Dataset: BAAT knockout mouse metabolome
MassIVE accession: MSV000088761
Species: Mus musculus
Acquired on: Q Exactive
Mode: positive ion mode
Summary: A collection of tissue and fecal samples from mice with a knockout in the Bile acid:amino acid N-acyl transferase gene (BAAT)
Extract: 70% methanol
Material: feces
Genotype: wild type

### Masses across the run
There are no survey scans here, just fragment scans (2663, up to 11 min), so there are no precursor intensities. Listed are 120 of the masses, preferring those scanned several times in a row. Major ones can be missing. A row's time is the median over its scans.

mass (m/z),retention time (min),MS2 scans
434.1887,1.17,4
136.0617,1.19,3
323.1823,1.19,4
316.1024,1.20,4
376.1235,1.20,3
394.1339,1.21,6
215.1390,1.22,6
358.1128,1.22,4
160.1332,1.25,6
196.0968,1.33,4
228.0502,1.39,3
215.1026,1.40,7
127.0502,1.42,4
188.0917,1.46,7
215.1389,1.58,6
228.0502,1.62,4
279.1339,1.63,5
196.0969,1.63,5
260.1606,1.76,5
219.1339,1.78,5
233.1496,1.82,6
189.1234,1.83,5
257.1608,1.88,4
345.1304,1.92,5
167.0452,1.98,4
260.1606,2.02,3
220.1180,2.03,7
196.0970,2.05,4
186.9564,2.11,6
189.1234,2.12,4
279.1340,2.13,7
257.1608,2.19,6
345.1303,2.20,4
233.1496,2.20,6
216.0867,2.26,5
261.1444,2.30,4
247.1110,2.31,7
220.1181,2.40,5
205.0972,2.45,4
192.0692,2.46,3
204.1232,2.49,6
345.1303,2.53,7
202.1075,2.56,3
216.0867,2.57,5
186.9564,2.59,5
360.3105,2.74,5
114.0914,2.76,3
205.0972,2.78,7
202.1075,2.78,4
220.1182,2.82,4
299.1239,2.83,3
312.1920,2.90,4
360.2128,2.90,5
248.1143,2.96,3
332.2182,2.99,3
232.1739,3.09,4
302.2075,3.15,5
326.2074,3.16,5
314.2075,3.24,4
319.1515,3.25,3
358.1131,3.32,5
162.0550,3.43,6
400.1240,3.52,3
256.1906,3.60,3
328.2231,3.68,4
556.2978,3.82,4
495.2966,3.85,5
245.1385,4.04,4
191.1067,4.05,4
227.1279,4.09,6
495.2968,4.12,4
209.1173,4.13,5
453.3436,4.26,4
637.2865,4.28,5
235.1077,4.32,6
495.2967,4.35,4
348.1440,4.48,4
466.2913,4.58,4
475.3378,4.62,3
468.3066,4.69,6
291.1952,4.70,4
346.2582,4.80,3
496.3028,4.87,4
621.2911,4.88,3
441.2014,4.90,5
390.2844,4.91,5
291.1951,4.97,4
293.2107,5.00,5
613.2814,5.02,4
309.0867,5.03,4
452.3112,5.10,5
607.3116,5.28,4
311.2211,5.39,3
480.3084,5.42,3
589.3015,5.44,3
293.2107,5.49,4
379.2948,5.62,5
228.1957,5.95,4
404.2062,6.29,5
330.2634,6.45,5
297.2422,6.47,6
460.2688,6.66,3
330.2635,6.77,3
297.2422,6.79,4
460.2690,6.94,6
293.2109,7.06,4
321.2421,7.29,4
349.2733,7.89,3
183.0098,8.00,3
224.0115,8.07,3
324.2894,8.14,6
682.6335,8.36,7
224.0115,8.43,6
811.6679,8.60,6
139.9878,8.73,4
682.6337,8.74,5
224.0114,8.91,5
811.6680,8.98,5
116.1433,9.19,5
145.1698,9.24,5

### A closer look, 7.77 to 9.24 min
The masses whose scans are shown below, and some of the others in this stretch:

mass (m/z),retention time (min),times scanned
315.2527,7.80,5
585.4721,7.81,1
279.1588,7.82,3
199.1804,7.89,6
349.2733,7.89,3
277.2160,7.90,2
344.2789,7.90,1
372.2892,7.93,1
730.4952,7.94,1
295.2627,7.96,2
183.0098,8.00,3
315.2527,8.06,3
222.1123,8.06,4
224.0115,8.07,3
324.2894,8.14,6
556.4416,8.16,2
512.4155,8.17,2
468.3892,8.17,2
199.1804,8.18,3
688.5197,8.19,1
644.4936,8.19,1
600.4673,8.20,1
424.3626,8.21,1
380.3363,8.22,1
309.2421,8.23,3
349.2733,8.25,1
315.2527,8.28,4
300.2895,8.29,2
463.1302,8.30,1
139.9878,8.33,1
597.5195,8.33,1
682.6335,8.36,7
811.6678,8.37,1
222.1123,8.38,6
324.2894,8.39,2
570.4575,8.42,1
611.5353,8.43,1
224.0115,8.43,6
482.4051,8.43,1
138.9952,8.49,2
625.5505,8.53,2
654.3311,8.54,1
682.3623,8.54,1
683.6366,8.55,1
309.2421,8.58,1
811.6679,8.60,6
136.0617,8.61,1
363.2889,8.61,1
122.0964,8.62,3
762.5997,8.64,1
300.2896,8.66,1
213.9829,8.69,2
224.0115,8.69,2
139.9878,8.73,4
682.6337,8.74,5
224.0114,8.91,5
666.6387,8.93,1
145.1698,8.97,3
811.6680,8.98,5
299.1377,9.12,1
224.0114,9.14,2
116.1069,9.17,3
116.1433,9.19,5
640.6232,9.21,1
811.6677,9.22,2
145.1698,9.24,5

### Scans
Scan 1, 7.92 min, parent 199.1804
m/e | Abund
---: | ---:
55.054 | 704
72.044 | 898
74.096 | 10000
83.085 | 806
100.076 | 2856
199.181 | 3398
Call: Likely formula C11H22N2O ([M+H]+, ion C11H23N2O+). Likely class: Organic carbonic acids and derivatives.
Ranked candidates for C11H22N2O [M+H]+: 20% 3-cyclohexyl-1,1-diethylurea, CCN(CC)C(=O)NC1CCCCC1 | 80% other
Assigned peaks: 199.181: C11H23N2O+ precursor | 100.076: C5H10NO+ | 83.085: C6H11+ | 74.096: C4H12N+ | 72.044: C3H6NO+ | 55.054: C4H7+

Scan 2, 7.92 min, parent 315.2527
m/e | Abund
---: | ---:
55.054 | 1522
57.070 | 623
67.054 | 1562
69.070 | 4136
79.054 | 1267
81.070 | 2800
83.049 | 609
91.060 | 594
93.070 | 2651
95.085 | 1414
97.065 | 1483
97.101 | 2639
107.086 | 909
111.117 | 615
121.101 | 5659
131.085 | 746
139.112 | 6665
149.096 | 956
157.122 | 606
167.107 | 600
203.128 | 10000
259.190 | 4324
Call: Neutral formula C18H34O4 ([M+H]+); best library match Dibutyl sebacate, SMILES CCCCOC(=O)CCCCCCCCC(=O)OCCCC.
Assigned peaks: 259.190: C14H27O4+ | 203.128: C10H19O4+ | 167.107: C10H15O2+ | 157.122: C9H17O2+ | 149.096: C10H13O+ | 139.112: C9H15O+ | 131.085: C10H11+ | 121.101: C9H13+ | 111.117: C8H15+ | 107.086: C8H11+ | 97.101: C7H13+ | 97.065: C6H9O+ | 95.085: C7H11+ | 93.070: C7H9+ | 83.049: C5H7O+ | 81.070: C6H9+ | 79.054: C6H7+ | 69.070: C5H9+ | 67.054: C5H7+ | 57.070: C4H9+ | 55.054: C4H7+

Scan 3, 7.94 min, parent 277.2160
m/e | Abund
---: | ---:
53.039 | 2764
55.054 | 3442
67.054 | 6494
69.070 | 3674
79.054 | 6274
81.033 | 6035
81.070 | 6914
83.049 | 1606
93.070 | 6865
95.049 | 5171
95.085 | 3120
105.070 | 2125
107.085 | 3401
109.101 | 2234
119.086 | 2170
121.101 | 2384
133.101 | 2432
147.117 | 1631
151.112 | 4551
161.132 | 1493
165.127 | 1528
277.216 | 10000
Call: Ion formula C18H29O2+; adduct and structure open.
Assigned peaks: 277.216: C18H29O2+ precursor | 165.127: C11H17O+ | 161.132: C12H17+ | 151.112: C10H15O+ | 147.117: C11H15+ | 133.101: C10H13+ | 121.101: C9H13+ | 119.086: C9H11+ | 109.101: C8H13+ | 107.085: C8H11+ | 105.070: C8H9+ | 95.085: C7H11+ | 95.049: C6H7O+ | 93.070: C7H9+ | 83.049: C5H7O+ | 81.070: C6H9+ | 81.033: C5H5O+ | 79.054: C6H7+ | 69.070: C5H9+ | 67.054: C5H7+ | 55.054: C4H7+ | 53.039: C4H5+

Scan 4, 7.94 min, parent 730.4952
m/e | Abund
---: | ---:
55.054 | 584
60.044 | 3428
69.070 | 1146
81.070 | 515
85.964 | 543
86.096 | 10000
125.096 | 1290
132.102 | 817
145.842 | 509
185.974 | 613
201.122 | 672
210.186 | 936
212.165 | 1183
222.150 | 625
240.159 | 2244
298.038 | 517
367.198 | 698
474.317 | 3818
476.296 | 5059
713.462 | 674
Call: Tentative composition C36H68N5O10+.
Assigned peaks: 476.296: C22H42N3O8+ | 474.317: C23H44N3O7+ | 367.198: C17H27N4O5+ | 240.159: C13H22NO3+ | 212.165: C12H22NO2+ | 210.186: C13H24NO+ | 132.102: C6H14NO2+ | 125.096: C8H13O+ | 86.096: C5H12N+ | 81.070: C6H9+ | 69.070: C5H9+ | 60.044: C2H6NO+ | 55.054: C4H7+

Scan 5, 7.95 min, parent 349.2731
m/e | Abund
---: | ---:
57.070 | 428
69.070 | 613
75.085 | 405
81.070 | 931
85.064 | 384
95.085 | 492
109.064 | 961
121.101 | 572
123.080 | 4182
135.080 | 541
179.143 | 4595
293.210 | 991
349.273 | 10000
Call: Ion formula C22H37O3+; adduct and structure open.
Assigned peaks: 349.273: C22H37O3+ precursor | 293.210: C18H29O3+ | 179.143: C12H19O+ | 135.080: C9H11O+ | 123.080: C8H11O+ | 121.101: C9H13+ | 109.064: C7H9O+ | 95.085: C7H11+ | 85.064: C5H9O+ | 81.070: C6H9+ | 69.070: C5H9+ | 57.070: C4H9+

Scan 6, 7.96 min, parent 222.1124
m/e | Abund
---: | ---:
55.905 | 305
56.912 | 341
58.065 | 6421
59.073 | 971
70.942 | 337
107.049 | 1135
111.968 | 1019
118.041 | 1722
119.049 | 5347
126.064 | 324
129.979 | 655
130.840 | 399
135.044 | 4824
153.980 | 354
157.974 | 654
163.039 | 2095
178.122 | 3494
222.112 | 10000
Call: Ion formula C12H16NO3+; adduct and structure open.
Assigned peaks: 222.112: C12H16NO3+ precursor | 178.122: C11H16NO+ | 163.039: C9H7O3+ | 135.044: C8H7O2+ | 119.049: C8H7O+ | 118.041: C8H6O+• | 107.049: C7H7O+ | 58.065: C3H8N+

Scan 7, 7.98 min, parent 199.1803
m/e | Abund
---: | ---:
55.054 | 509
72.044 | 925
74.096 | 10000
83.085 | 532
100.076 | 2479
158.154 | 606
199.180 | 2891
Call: Likely formula C11H22N2O ([M+H]+, ion C11H23N2O+).
Ranked candidates for C11H22N2O [M+H]+: 20% 3-cyclohexyl-1,1-diethylurea, CCN(CC)C(=O)NC1CCCCC1 | 80% other
Assigned peaks: 199.180: C11H23N2O+ precursor | 158.154: C9H20NO+ | 100.076: C5H10NO+ | 83.085: C6H11+ | 74.096: C4H12N+ | 72.044: C3H6NO+ | 55.054: C4H7+

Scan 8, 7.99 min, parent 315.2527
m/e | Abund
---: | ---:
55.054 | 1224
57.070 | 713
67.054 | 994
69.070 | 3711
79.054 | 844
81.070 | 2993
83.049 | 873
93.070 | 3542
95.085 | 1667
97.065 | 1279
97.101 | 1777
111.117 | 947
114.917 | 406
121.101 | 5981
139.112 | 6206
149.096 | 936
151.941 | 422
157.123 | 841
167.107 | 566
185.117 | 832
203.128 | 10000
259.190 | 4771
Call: Putatively Dibutyl sebacate (C18H34O4, [M+H]+): CCCCOC(=O)CCCCCCCCC(=O)OCCCC.
Assigned peaks: 259.190: C14H27O4+ | 203.128: C10H19O4+ | 185.117: C10H17O3+ | 167.107: C10H15O2+ | 157.123: C9H17O2+ | 149.096: C10H13O+ | 139.112: C9H15O+ | 121.101: C9H13+ | 111.117: C8H15+ | 97.101: C7H13+ | 97.065: C6H9O+ | 95.085: C7H11+ | 93.070: C7H9+ | 83.049: C5H7O+ | 81.070: C6H9+ | 79.054: C6H7+ | 69.070: C5H9+ | 67.054: C5H7+ | 57.070: C4H9+ | 55.054: C4H7+

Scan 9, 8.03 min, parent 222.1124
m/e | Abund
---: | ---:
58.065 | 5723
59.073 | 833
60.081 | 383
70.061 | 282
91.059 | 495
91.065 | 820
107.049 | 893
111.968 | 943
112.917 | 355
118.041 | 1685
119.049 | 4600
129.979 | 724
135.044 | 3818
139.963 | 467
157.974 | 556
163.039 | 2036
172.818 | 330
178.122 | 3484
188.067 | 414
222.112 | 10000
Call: Ion formula C12H16NO3+; adduct and structure open.
Assigned peaks: 222.112: C12H16NO3+ precursor | 178.122: C11H16NO+ | 163.039: C9H7O3+ | 135.044: C8H7O2+ | 119.049: C8H7O+ | 118.041: C8H6O+• | 107.049: C7H7O+ | 60.081: C3H10N+ | 58.065: C3H8N+

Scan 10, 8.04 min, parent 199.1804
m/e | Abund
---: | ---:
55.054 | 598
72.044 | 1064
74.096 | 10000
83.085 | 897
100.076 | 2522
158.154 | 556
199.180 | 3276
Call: Likely formula C11H22N2O ([M+H]+, ion C11H23N2O+). Likely class: Organic carbonic acids and derivatives.
Ranked candidates for C11H22N2O [M+H]+: 20% 3-cyclohexyl-1,1-diethylurea, CCN(CC)C(=O)NC1CCCCC1 | 80% other
Assigned peaks: 199.180: C11H23N2O+ precursor | 158.154: C9H20NO+ | 100.076: C5H10NO+ | 83.085: C6H11+ | 74.096: C4H12N+ | 72.044: C3H6NO+ | 55.054: C4H7+

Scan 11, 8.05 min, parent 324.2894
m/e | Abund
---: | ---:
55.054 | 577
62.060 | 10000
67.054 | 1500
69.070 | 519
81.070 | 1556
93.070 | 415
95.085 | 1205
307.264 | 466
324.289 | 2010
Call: Lipid NAE 18:2 (C20H37NO2, [M+H]+); chains and positions are not fixed.
Assigned peaks: 324.289: C20H38NO2+ precursor | 307.264: C20H35O2+ | 95.085: C7H11+ | 93.070: C7H9+ | 81.070: C6H9+ | 69.070: C5H9+ | 67.054: C5H7+ | 62.060: C2H8NO+ | 55.054: C4H7+

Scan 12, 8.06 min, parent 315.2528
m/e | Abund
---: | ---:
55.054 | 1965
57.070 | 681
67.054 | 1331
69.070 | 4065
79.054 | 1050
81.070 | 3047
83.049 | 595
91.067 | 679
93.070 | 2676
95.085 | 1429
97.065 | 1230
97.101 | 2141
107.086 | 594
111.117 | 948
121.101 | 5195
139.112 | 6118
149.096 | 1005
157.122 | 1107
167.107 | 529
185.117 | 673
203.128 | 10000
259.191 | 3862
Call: C18H34O4, seen as [M+H]+. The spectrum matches Dibutyl sebacate, CCCCOC(=O)CCCCCCCCC(=O)OCCCC (MSI level 2). Isomers are not excluded.
Assigned peaks: 259.191: C14H27O4+ | 203.128: C10H19O4+ | 185.117: C10H17O3+ | 167.107: C10H15O2+ | 157.122: C9H17O2+ | 149.096: C10H13O+ | 139.112: C9H15O+ | 121.101: C9H13+ | 111.117: C8H15+ | 107.086: C8H11+ | 97.101: C7H13+ | 97.065: C6H9O+ | 95.085: C7H11+ | 93.070: C7H9+ | 83.049: C5H7O+ | 81.070: C6H9+ | 79.054: C6H7+ | 69.070: C5H9+ | 67.054: C5H7+ | 57.070: C4H9+ | 55.054: C4H7+

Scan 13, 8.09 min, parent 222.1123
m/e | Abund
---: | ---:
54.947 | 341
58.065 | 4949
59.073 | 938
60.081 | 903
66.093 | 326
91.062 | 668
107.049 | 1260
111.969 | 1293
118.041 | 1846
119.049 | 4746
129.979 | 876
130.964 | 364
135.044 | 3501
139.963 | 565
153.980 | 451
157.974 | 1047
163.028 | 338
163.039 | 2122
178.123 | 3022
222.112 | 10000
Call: Ion formula C12H16NO3+; adduct and structure open.
Assigned peaks: 222.112: C12H16NO3+ precursor | 178.123: C11H16NO+ | 163.039: C9H7O3+ | 135.044: C8H7O2+ | 119.049: C8H7O+ | 118.041: C8H6O+• | 107.049: C7H7O+ | 60.081: C3H10N+ | 58.065: C3H8N+

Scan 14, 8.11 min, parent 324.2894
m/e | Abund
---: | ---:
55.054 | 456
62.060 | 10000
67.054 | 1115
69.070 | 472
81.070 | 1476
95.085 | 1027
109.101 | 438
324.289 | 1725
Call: Lipid NAE 18:2 (C20H37NO2, [M+H]+); chains and positions are not fixed.
Assigned peaks: 324.289: C20H38NO2+ precursor | 109.101: C8H13+ | 95.085: C7H11+ | 81.070: C6H9+ | 69.070: C5H9+ | 67.054: C5H7+ | 62.060: C2H8NO+ | 55.054: C4H7+

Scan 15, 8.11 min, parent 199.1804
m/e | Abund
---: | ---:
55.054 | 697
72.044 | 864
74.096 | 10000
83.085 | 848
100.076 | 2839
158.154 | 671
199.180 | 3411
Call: Likely formula C11H22N2O ([M+H]+, ion C11H23N2O+).
Ranked candidates for C11H22N2O [M+H]+: 20% 3-cyclohexyl-1,1-diethylurea, CCN(CC)C(=O)NC1CCCCC1 | 80% other
Assigned peaks: 199.180: C11H23N2O+ precursor | 158.154: C9H20NO+ | 100.076: C5H10NO+ | 83.085: C6H11+ | 74.096: C4H12N+ | 72.044: C3H6NO+ | 55.054: C4H7+

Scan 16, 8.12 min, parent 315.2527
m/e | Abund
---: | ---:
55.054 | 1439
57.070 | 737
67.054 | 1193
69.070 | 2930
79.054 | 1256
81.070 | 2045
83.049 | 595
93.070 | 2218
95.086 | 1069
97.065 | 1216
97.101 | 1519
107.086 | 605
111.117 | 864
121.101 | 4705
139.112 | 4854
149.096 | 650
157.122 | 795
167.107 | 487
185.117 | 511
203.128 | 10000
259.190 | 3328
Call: Level 2: Dibutyl sebacate | C18H34O4 | [M+H]+ | C(CCC)OC(=O)CCCCCCCCC(=O)OCCCC Regioisomers cannot be ruled out by MS2.
Assigned peaks: 259.190: C14H27O4+ | 203.128: C10H19O4+ | 185.117: C10H17O3+ | 167.107: C10H15O2+ | 157.122: C9H17O2+ | 149.096: C10H13O+ | 139.112: C9H15O+ | 121.101: C9H13+ | 111.117: C8H15+ | 107.086: C8H11+ | 97.101: C7H13+ | 97.065: C6H9O+ | 95.086: C7H11+ | 93.070: C7H9+ | 83.049: C5H7O+ | 81.070: C6H9+ | 79.054: C6H7+ | 69.070: C5H9+ | 67.054: C5H7+ | 57.070: C4H9+ | 55.054: C4H7+

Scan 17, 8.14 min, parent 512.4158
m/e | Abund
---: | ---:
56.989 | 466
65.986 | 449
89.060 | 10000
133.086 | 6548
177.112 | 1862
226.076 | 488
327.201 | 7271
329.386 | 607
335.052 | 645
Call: Likely formula C26H54O8 ([M+NH4]+, ion C26H58NO8+). Likely class: Organooxygen compounds.
Assigned peaks: 327.201: C14H31O8+ | 177.112: C8H17O4+ | 133.086: C6H13O3+ | 89.060: C4H9O2+

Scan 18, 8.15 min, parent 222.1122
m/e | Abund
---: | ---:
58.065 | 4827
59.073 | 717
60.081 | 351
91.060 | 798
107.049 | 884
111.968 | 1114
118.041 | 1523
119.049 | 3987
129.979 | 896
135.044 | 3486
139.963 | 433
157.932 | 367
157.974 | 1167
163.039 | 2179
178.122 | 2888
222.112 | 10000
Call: Ion formula C12H16NO3+; adduct and structure open.
Assigned peaks: 222.112: C12H16NO3+ precursor | 178.122: C11H16NO+ | 163.039: C9H7O3+ | 135.044: C8H7O2+ | 119.049: C8H7O+ | 118.041: C8H6O+• | 107.049: C7H7O+ | 60.081: C3H10N+ | 58.065: C3H8N+

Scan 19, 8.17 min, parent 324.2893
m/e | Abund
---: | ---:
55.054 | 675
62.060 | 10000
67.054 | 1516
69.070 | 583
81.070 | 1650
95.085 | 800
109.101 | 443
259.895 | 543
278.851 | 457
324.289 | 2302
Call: [M+H]+ of NAE 18:2, C20H37NO2 (rule-based lipid annotation). Double-bond position and branching are not determined.
Assigned peaks: 324.289: C20H38NO2+ precursor | 109.101: C8H13+ | 95.085: C7H11+ | 81.070: C6H9+ | 69.070: C5H9+ | 67.054: C5H7+ | 62.060: C2H8NO+ | 55.054: C4H7+

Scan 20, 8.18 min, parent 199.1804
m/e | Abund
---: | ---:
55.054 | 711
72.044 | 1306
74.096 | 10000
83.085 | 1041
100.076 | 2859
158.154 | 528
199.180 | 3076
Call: Likely formula C11H22N2O ([M+H]+, ion C11H23N2O+).
Ranked candidates for C11H22N2O [M+H]+: 20% 3-cyclohexyl-1,1-diethylurea, CCN(CC)C(=O)NC1CCCCC1 | 80% other
Assigned peaks: 199.180: C11H23N2O+ precursor | 158.154: C9H20NO+ | 100.076: C5H10NO+ | 83.085: C6H11+ | 74.096: C4H12N+ | 72.044: C3H6NO+ | 55.054: C4H7+

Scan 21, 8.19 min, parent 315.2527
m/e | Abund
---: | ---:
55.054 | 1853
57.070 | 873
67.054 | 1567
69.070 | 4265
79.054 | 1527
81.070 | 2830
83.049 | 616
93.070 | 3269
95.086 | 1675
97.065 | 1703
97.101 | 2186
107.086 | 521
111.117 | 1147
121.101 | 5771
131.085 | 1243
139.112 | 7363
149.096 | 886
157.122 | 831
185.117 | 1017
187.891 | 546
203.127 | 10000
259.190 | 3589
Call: Dibutyl sebacate, C18H34O4, [M+H]+, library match (level 2). SMILES CCCCOC(=O)CCCCCCCCC(=O)OCCCC Stereochemistry is not determined.
Assigned peaks: 259.190: C14H27O4+ | 203.127: C10H19O4+ | 185.117: C10H17O3+ | 157.122: C9H17O2+ | 149.096: C10H13O+ | 139.112: C9H15O+ | 131.085: C10H11+ | 121.101: C9H13+ | 111.117: C8H15+ | 107.086: C8H11+ | 97.101: C7H13+ | 97.065: C6H9O+ | 95.086: C7H11+ | 93.070: C7H9+ | 83.049: C5H7O+ | 81.070: C6H9+ | 79.054: C6H7+ | 69.070: C5H9+ | 67.054: C5H7+ | 57.070: C4H9+ | 55.054: C4H7+

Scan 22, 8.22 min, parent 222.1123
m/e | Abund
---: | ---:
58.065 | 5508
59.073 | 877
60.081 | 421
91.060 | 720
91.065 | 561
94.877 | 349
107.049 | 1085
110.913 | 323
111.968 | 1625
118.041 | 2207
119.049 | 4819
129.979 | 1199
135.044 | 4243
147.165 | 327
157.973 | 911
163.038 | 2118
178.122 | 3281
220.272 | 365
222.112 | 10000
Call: Ion formula C12H16NO3+; adduct and structure open.
Assigned peaks: 222.112: C12H16NO3+ precursor | 178.122: C11H16NO+ | 163.038: C9H7O3+ | 135.044: C8H7O2+ | 119.049: C8H7O+ | 118.041: C8H6O+• | 107.049: C7H7O+ | 60.081: C3H10N+ | 58.065: C3H8N+

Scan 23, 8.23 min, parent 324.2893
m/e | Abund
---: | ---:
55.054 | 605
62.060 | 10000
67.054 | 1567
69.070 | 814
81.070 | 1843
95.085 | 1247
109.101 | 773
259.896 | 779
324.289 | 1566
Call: NAE 18:2, C20H37NO2, [M+H]+; N-acylethanolamine by its class-specific fragments.
Assigned peaks: 324.289: C20H38NO2+ precursor | 109.101: C8H13+ | 95.085: C7H11+ | 81.070: C6H9+ | 69.070: C5H9+ | 67.054: C5H7+ | 62.060: C2H8NO+ | 55.054: C4H7+

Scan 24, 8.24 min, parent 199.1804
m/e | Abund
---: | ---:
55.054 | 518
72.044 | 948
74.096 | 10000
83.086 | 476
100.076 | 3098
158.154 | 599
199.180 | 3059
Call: Likely formula C11H22N2O ([M+H]+, ion C11H23N2O+).
Ranked candidates for C11H22N2O [M+H]+: 20% 3-cyclohexyl-1,1-diethylurea, CCN(CC)C(=O)NC1CCCCC1 | 80% other
Assigned peaks: 199.180: C11H23N2O+ precursor | 158.154: C9H20NO+ | 100.076: C5H10NO+ | 83.086: C6H11+ | 74.096: C4H12N+ | 72.044: C3H6NO+ | 55.054: C4H7+

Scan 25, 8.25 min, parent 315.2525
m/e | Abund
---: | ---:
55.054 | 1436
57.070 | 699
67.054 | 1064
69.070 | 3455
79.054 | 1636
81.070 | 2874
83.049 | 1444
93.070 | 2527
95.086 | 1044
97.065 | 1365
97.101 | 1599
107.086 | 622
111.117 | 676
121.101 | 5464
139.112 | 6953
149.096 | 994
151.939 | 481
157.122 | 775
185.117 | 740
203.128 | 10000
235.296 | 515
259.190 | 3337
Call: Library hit: Dibutyl sebacate; C18H34O4; [M+H]+; CCCCOC(=O)CCCCCCCCC(=O)OCCCC. Stereochemistry is not determined.
Assigned peaks: 259.190: C14H27O4+ | 203.128: C10H19O4+ | 185.117: C10H17O3+ | 157.122: C9H17O2+ | 149.096: C10H13O+ | 139.112: C9H15O+ | 121.101: C9H13+ | 111.117: C8H15+ | 107.086: C8H11+ | 97.101: C7H13+ | 97.065: C6H9O+ | 95.086: C7H11+ | 93.070: C7H9+ | 83.049: C5H7O+ | 81.070: C6H9+ | 79.054: C6H7+ | 69.070: C5H9+ | 67.054: C5H7+ | 57.070: C4H9+ | 55.054: C4H7+

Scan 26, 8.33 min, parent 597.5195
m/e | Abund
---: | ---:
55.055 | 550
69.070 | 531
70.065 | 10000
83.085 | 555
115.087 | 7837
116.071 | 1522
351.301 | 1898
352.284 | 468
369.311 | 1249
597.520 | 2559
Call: Tentatively 5-amino-2-(9-undecanoyloxynonadecanoylamino)pentanoic acid, CCCCCCCCCCC(=O)OC(CCCCCCCCCC)CCCCCCCC(=O)NC(CCCN)C(=O)O or a related isomer (C35H68N2O5, [M+H]+).
Assigned peaks: 597.520: C35H69N2O5+ precursor | 369.311: C21H41N2O3+ | 352.284: C21H38NO3+ | 351.301: C21H39N2O2+ | 116.071: C5H10NO2+ | 115.087: C5H11N2O+ | 83.085: C6H11+ | 70.065: C4H8N+ | 69.070: C5H9+ | 55.055: C4H7+

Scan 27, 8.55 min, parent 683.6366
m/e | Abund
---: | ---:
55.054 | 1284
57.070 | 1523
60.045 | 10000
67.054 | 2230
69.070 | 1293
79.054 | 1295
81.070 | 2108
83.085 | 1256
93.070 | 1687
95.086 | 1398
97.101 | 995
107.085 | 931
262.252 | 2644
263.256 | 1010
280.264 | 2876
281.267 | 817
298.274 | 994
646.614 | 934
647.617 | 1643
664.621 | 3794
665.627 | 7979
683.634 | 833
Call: Likely the lipid Cer 42:1;O4 (C42H83NO5, [M+H]+). What was isolated is the M+1 isotope of that ion.

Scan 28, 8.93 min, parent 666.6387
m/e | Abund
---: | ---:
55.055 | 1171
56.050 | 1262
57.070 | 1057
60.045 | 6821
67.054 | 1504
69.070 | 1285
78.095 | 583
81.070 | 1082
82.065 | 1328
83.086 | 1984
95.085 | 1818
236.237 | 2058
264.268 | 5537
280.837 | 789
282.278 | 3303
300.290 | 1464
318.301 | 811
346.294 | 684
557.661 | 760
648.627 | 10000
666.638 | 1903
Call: Tentatively the lipid Cer 42:1;O3 (C42H83NO4, [M+H]+).
Assigned peaks: 666.638: C42H84NO4+ precursor | 648.627: C42H82NO3+ | 346.294: C19H40NO4+ | 318.301: C18H40NO3+ | 300.290: C18H38NO2+ | 282.278: C18H36NO+ | 264.268: C18H34N+ | 236.237: C16H30N+ | 95.085: C7H11+ | 83.086: C6H11+ | 82.065: C5H8N+ | 81.070: C6H9+ | 69.070: C5H9+ | 67.054: C5H7+ | 60.045: C2H6NO+ | 57.070: C4H9+ | 56.050: C3H6N+ | 55.055: C4H7+

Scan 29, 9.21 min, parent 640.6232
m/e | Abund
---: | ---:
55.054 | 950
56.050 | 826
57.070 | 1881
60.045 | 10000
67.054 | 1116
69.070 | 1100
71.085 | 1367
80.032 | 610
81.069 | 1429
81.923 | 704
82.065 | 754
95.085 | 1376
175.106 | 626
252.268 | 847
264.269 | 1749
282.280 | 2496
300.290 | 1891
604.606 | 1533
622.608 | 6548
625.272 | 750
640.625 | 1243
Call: Tentatively the lipid Cer 40:0;O3 (C40H81NO4, [M+H]+).
Assigned peaks: 640.625: C40H82NO4+ precursor | 300.290: C18H38NO2+ | 282.280: C18H36NO+ | 264.269: C18H34N+ | 252.268: C17H34N+ | 95.085: C7H11+ | 82.065: C5H8N+ | 81.069: C6H9+ | 71.085: C5H11+ | 69.070: C5H9+ | 67.054: C5H7+ | 60.045: C2H6NO+ | 57.070: C4H9+ | 56.050: C3H6N+ | 55.054: C4H7+

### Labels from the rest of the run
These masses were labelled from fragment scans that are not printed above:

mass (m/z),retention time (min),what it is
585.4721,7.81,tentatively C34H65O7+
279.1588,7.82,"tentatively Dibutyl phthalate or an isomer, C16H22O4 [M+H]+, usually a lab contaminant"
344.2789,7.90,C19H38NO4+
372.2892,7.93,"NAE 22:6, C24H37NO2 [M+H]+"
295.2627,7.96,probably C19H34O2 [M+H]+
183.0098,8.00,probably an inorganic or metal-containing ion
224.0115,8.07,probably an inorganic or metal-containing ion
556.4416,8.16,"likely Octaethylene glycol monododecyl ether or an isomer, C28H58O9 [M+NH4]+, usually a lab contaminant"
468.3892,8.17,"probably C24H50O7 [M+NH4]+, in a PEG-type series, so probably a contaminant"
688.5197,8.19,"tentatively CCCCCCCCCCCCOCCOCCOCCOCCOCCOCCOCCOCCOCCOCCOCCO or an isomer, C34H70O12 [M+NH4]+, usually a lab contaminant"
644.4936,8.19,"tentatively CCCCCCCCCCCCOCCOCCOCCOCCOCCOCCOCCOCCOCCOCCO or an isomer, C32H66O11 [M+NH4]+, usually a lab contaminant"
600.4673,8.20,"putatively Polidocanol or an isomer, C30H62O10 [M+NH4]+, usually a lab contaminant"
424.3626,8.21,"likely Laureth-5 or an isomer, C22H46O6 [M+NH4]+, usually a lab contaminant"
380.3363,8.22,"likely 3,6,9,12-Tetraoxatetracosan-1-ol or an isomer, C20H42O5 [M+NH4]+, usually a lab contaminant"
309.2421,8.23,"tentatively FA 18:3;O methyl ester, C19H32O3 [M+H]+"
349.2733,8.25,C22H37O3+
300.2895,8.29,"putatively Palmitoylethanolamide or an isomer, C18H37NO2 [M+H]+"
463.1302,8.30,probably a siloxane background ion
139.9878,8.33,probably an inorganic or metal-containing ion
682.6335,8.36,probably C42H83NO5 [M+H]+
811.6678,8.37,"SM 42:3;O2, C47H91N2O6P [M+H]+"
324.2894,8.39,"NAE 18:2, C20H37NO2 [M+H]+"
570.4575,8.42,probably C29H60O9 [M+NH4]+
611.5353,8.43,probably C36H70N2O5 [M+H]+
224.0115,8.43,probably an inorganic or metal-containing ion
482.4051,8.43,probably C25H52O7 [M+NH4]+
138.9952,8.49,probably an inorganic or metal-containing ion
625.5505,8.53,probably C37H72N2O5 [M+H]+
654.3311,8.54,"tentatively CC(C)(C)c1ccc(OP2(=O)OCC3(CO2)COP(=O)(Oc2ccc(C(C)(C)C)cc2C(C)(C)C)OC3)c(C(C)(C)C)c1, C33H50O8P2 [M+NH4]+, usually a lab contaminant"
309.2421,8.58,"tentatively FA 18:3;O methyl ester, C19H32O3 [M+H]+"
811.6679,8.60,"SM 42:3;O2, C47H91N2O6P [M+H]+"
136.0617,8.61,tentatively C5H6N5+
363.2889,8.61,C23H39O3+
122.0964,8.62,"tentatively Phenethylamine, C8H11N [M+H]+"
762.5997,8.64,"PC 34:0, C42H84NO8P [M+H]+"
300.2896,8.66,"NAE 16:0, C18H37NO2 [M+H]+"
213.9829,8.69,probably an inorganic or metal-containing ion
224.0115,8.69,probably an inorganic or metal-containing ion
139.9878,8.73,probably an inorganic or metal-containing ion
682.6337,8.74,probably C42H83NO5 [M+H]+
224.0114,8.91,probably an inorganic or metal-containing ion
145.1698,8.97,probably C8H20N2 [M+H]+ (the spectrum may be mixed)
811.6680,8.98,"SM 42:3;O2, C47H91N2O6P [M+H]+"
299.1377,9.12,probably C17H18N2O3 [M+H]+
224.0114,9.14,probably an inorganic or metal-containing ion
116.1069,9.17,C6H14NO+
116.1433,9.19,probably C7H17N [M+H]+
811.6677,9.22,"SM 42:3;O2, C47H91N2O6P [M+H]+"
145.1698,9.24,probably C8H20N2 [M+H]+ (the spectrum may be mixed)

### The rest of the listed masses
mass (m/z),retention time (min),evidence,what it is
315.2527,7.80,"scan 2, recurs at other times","putatively Dibutyl sebacate, C18H34O4 [M+H]+, usually a lab contaminant (perhaps background, or a peak's tail)"
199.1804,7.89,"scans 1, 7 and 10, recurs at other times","probably C11H22N2O [M+H]+ (perhaps background, or a peak's tail)"
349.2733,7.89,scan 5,C22H37O3+
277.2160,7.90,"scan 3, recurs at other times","C18H29O2+ (perhaps background, or a peak's tail)"
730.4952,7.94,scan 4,tentatively C36H68N5O10+
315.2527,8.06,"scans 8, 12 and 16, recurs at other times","putatively Dibutyl sebacate, C18H34O4 [M+H]+, usually a lab contaminant (perhaps background, or a peak's tail)"
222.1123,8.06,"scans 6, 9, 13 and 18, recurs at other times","C12H16NO3+ (perhaps background, or a peak's tail)"
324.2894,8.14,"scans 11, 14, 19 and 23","NAE 18:2, C20H37NO2 [M+H]+"
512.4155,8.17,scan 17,"probably C26H54O8 [M+NH4]+, in a PEG-type series, so probably a contaminant"
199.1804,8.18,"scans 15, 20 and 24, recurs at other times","probably C11H22N2O [M+H]+ (perhaps background, or a peak's tail)"
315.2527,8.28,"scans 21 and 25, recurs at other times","putatively Dibutyl sebacate, C18H34O4 [M+H]+, usually a lab contaminant (perhaps background, or a peak's tail)"
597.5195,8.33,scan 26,"tentatively 5-amino-2-(9-undecanoyloxynonadecanoylamino)pentanoic acid or an isomer, C35H68N2O5 [M+H]+"
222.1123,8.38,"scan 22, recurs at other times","C12H16NO3+ (perhaps background, or a peak's tail)"
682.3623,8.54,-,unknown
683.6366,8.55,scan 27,perhaps an isotope peak of C42H84NO5+
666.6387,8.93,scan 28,"tentatively Cer 42:1;O3, C42H83NO4 [M+H]+"
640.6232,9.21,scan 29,"tentatively Cer 40:0;O3, C40H81NO4 [M+H]+"